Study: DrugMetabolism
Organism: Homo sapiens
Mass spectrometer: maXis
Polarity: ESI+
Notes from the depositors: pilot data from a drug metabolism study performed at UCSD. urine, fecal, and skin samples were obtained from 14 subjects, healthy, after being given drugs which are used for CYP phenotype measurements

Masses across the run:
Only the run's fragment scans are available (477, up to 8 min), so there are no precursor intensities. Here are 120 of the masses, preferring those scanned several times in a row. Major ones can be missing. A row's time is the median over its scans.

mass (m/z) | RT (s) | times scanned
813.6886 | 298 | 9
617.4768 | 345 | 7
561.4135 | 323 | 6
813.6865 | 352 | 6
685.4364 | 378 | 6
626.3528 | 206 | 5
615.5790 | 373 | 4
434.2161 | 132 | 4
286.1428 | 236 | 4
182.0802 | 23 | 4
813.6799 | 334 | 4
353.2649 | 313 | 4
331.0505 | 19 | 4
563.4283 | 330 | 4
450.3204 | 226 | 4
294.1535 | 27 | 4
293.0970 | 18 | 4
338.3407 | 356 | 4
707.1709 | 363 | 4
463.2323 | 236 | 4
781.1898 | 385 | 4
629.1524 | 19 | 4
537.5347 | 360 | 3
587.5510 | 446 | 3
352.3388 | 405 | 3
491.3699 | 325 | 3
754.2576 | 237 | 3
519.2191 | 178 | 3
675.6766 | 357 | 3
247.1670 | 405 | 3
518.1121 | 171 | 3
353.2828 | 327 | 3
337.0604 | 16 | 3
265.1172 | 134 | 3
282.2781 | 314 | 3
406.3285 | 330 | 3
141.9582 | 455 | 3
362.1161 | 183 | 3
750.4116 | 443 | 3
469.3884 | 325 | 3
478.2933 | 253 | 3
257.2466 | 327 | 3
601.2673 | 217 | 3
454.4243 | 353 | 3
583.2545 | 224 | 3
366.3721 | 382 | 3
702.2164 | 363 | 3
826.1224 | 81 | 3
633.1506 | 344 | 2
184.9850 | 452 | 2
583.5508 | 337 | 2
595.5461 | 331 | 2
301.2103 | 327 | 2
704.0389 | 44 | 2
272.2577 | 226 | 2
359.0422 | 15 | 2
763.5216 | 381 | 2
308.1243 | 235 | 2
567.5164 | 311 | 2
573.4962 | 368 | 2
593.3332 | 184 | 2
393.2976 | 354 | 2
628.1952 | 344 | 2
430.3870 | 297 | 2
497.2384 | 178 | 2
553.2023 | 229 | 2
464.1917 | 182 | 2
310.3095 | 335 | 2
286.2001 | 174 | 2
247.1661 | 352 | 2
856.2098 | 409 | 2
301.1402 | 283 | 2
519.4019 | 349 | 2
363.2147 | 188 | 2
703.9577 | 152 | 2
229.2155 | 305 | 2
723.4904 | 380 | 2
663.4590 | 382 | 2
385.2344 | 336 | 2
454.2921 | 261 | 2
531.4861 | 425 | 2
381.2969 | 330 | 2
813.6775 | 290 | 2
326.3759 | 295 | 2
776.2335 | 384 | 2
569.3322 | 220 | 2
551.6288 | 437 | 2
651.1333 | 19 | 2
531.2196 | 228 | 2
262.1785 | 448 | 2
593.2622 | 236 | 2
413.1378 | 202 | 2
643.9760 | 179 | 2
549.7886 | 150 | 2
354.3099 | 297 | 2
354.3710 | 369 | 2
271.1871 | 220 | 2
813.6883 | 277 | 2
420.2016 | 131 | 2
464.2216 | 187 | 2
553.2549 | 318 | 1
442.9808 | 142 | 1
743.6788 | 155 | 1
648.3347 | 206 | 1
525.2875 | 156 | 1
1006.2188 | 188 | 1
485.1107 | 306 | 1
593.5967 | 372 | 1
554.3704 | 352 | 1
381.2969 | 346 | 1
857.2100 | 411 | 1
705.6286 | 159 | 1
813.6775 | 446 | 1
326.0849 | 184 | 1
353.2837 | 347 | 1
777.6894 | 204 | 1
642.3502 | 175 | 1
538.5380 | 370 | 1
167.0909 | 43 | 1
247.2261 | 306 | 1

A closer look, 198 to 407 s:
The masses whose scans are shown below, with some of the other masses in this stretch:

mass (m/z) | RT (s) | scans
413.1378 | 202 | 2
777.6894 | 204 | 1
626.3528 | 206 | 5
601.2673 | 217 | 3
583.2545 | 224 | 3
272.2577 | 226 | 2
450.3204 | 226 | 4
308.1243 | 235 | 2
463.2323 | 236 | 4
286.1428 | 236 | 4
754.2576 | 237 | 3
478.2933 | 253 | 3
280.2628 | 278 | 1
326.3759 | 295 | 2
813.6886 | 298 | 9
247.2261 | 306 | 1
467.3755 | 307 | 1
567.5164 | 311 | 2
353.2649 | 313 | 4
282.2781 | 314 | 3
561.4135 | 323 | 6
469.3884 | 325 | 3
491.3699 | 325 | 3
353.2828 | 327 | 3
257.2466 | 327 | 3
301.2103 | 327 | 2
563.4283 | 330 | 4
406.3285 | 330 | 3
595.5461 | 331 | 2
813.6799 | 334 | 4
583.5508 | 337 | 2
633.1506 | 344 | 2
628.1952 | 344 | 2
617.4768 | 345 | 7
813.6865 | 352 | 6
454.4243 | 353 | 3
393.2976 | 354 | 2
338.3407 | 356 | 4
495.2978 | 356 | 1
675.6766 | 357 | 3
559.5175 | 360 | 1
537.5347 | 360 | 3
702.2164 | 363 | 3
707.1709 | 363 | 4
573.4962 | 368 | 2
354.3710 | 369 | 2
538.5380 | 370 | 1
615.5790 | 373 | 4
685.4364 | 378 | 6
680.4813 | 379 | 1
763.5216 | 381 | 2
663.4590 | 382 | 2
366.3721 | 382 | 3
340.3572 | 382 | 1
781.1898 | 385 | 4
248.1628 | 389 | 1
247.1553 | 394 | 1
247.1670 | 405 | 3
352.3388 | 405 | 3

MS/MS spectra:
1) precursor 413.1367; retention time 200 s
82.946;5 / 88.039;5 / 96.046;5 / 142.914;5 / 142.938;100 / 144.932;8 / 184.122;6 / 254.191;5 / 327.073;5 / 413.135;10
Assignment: By mass alone: 96.046 C5H6NO+, 88.039 C3H6NO2+. No formula scored well. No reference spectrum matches.

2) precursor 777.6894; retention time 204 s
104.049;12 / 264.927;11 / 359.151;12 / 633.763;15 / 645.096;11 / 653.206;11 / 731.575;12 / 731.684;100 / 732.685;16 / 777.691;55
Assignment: Best ion formula, uncertain: C47H94NaO6+. This scan alone may not settle the call.

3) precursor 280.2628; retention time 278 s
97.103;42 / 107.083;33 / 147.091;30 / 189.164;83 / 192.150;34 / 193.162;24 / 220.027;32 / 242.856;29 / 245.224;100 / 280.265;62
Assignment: Tentatively the lipid FA 18:2 amide (C18H33NO, [M+H]+). Some main peaks are unassigned, so the spectrum may be mixed.

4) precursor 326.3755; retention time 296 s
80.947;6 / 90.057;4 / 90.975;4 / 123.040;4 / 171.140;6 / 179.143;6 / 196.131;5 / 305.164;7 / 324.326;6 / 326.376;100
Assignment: Best ion formula, uncertain: C22H48N+. This scan alone may not settle the call.

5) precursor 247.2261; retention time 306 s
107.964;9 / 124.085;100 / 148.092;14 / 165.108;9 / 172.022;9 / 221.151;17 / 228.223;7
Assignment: Best ion formula, uncertain: C14H31O3+. Another ion of the same compound would help confirm this. Some main peaks are unassigned, so the spectrum may be mixed.

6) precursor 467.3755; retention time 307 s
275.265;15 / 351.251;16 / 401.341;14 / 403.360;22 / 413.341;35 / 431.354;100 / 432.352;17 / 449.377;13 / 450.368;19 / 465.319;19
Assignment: Best ion formula, uncertain: C28H51O5+. This scan alone may not settle the call. (p = 0.82).
Assigned peaks:
351.251 = C21H35O4+ (C7H16O lost)
401.341 = C27H45O2+
413.341 = C28H45O2+ (3 H2O lost)
431.354 = C28H47O3+ (2 H2O lost)

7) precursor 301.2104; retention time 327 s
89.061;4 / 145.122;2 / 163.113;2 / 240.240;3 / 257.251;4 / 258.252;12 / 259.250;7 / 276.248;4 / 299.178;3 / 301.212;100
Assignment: By mass alone: 89.061 C4H9O2+. No formula scored well. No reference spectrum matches.

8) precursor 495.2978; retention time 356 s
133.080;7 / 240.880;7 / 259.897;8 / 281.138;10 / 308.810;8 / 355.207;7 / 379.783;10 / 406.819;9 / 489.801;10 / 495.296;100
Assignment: The ion is C29H45NaO3P+. Another ion of the same compound would help confirm this.

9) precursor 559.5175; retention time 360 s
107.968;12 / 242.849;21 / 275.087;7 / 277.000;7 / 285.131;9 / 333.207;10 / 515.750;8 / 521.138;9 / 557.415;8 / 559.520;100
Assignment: The ion is C34H68N2NaO2+. Another ion of the same compound would help confirm this.

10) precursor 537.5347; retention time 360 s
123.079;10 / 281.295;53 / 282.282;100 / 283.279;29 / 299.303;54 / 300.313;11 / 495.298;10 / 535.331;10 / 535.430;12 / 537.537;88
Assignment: Best ion formula, uncertain: C34H69N2O2+.

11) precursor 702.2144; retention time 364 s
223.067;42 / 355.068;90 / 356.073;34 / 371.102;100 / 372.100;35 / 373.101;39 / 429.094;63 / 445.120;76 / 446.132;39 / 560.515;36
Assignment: Reads as siloxane background ion. This scan alone may not settle the call. (p = 0.93)

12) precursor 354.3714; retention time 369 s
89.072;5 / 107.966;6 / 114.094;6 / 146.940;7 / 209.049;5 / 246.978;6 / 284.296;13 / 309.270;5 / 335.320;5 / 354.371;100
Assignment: Best ion formula, uncertain: C23H48NO+. This scan alone may not settle the call.

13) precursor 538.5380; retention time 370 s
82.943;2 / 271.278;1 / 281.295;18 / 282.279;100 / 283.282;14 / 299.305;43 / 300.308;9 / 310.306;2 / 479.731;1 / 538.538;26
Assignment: Tentatively N-[2-(hexadecanoylamino)ethyl]hexadecanamide, CCCCCCCCCCCCCCCC(=O)NCCNC(=O)CCCCCCCCCCCCCCC or a related isomer (C34H68N2O2, [M+H]+). (p = 0.62) Class: Fatty Acyls. What was isolated is the M+1 isotope of that ion.

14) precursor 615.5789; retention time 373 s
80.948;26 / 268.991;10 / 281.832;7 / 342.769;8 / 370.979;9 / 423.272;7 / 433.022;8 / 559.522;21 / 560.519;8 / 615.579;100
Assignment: The ion is C38H76N2NaO2+. Another ion of the same compound would help confirm this.

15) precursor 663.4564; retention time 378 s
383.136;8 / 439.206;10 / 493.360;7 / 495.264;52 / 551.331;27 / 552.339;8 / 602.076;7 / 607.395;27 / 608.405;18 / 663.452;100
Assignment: Tentatively Tris(2,4-di-tert-butylphenyl)phosphate, CC(C)(C)c1ccc(OP(=O)(Oc2ccc(C(C)(C)C)cc2C(C)(C)C)Oc2ccc(C(C)(C)C)cc2C(C)(C)C)c(C(C)(C)C)c1 or a related isomer (C42H63O4P, [M+H]+). (p = 0.58). Class: Organic phosphoric acids and derivatives.
Possible structures for C42H63O4P [M+H]+ (probability):
Tris(2,4-di-tert-butylphenyl)phosphate, CC(C)(C)c1ccc(OP(=O)(Oc2ccc(C(C)(C)C)cc2C(C)(C)C)Oc2ccc(C(C)(C)C)cc2C(C)(C)C)c(C(C)(C)C)c1 0.43
tris(2,6-ditert-butylphenyl) phosphate, CC(C)(C)c1cccc(C(C)(C)C)c1OP(=O)(Oc1c(C(C)(C)C)cccc1C(C)(C)C)Oc1c(C(C)(C)C)cccc1C(C)(C)C 0.05
other 0.52
Assigned peaks:
383.136 = C22H24O4P+
495.264 = C30H40O4P+ (C12H24 lost)
551.331 = C34H48O4P+ (C8H16 lost)
663.452 = C42H64O4P+ (precursor)

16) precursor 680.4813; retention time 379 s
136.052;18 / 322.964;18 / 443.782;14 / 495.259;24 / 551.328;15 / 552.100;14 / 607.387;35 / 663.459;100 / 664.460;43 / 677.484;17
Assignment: Elutes with scan 15, and together they fit one molecule, C42H63O4P, as [M+H]+ there and [M+NH4]+ here. So this ion is probably C42H67NO4P+.

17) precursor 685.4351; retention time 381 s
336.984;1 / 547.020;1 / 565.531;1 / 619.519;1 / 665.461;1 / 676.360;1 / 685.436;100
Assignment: Elutes with scan 15, and the two masses fit one molecule, C42H63O4P, as [M+H]+ there and [M+Na]+ here. That would make the ion C42H63NaO4P+.

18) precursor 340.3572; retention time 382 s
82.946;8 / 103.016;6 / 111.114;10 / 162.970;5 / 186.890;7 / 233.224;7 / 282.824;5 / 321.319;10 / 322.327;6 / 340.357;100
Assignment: Best ion formula, uncertain: C22H46NO+. This scan alone may not settle the call.

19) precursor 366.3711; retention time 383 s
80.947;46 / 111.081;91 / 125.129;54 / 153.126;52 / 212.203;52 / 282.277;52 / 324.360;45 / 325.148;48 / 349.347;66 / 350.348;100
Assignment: Losses from the precursor: C2H2O to 324.360. No formula scored well. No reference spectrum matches.

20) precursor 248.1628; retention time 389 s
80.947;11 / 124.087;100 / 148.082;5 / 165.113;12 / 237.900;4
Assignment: Formula candidates: C15H22NO2+ 0.25. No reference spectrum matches.

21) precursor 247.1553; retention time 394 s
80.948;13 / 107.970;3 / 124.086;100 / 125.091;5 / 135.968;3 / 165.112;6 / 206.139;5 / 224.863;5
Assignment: Formula candidates: C13H19N4O+ 0.33. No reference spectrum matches.

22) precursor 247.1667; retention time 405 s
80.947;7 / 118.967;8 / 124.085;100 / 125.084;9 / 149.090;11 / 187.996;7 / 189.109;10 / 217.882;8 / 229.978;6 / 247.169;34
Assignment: Best ion formula, uncertain: C12H19N6+. This scan alone may not settle the call. (p = 0.90).
Assigned peaks:
124.085 = C6H10N3+ (C6H9N3 lost)

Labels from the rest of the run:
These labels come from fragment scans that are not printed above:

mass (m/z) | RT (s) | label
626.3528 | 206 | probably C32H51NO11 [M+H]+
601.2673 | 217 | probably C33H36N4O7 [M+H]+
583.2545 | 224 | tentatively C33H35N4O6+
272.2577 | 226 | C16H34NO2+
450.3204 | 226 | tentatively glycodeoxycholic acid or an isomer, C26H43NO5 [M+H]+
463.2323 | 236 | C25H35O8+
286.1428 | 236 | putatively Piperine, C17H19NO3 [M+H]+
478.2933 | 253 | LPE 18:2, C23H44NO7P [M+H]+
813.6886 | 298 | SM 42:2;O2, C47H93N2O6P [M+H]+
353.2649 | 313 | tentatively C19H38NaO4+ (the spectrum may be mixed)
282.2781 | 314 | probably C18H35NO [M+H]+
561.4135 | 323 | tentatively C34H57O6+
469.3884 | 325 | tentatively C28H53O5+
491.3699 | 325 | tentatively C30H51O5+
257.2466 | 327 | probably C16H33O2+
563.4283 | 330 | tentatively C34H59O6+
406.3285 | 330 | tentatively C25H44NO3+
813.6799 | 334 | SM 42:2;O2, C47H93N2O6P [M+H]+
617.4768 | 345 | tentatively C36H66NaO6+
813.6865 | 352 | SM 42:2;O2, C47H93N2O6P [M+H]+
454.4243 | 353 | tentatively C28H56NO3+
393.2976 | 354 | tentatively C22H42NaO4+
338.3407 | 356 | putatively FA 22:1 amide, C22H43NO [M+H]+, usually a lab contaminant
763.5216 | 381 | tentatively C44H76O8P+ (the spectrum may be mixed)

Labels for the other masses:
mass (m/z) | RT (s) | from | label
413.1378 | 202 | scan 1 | unassigned
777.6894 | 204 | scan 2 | tentatively C47H94NaO6+
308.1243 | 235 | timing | probably [M+Na]+ of the molecule that gives 286.1428 (putatively Piperine)
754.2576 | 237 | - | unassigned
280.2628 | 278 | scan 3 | tentatively FA 18:2 amide, C18H33NO [M+H]+ (the spectrum may be mixed)
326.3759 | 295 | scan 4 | tentatively C22H48N+
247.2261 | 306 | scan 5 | tentatively C14H31O3+ (the spectrum may be mixed)
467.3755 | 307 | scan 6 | tentatively C28H51O5+
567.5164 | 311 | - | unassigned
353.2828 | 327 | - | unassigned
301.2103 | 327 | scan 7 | unassigned
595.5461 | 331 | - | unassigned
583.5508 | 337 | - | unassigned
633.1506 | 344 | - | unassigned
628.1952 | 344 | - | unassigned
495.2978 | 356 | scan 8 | probably C29H45NaO3P+
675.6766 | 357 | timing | probably [2M+H]+ of the molecule that gives 338.3407 (putatively FA 22:1 amide), usually a lab contaminant
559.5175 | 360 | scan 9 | probably C34H68N2NaO2+
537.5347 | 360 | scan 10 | tentatively C34H69N2O2+
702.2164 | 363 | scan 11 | probably a siloxane background ion
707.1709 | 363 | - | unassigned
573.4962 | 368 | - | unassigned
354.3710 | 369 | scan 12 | tentatively C23H48NO+
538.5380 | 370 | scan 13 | perhaps an isotope peak of C34H69N2O2+
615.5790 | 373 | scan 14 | probably C38H76N2NaO2+
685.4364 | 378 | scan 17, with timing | probably [M+Na]+ of the molecule that gives 663.4590 (tentatively Tris(2,4-di-tert-butylphenyl)phosphate or an isomer), usually a lab contaminant
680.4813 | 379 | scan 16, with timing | probably [M+NH4]+ of the molecule that gives 663.4590 (tentatively Tris(2,4-di-tert-butylphenyl)phosphate or an isomer), usually a lab contaminant
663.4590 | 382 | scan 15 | tentatively Tris(2,4-di-tert-butylphenyl)phosphate or an isomer, C42H63O4P [M+H]+, usually a lab contaminant
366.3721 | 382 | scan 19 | unassigned
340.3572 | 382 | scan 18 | tentatively C22H46NO+
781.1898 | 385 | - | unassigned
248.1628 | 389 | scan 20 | unassigned
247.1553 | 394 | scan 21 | unassigned
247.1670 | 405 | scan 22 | tentatively C12H19N6+
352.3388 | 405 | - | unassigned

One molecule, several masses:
- At 236 s, 2 masses probably come from one molecule, putatively Piperine (C17H19NO3): 286.1428 [M+H]+ and 308.1243 [M+Na]+.
- At 356 s, 2 masses probably come from one molecule, putatively FA 22:1 amide (C22H43NO), usually a lab contaminant: 338.3407 [M+H]+ and 675.6766 [2M+H]+.
- At 382 s, 3 masses probably come from one molecule, tentatively Tris(2,4-di-tert-butylphenyl)phosphate or an isomer (C42H63O4P), usually a lab contaminant: 663.4590 [M+H]+, 685.4364 [M+Na]+ and 680.4813 [M+NH4]+.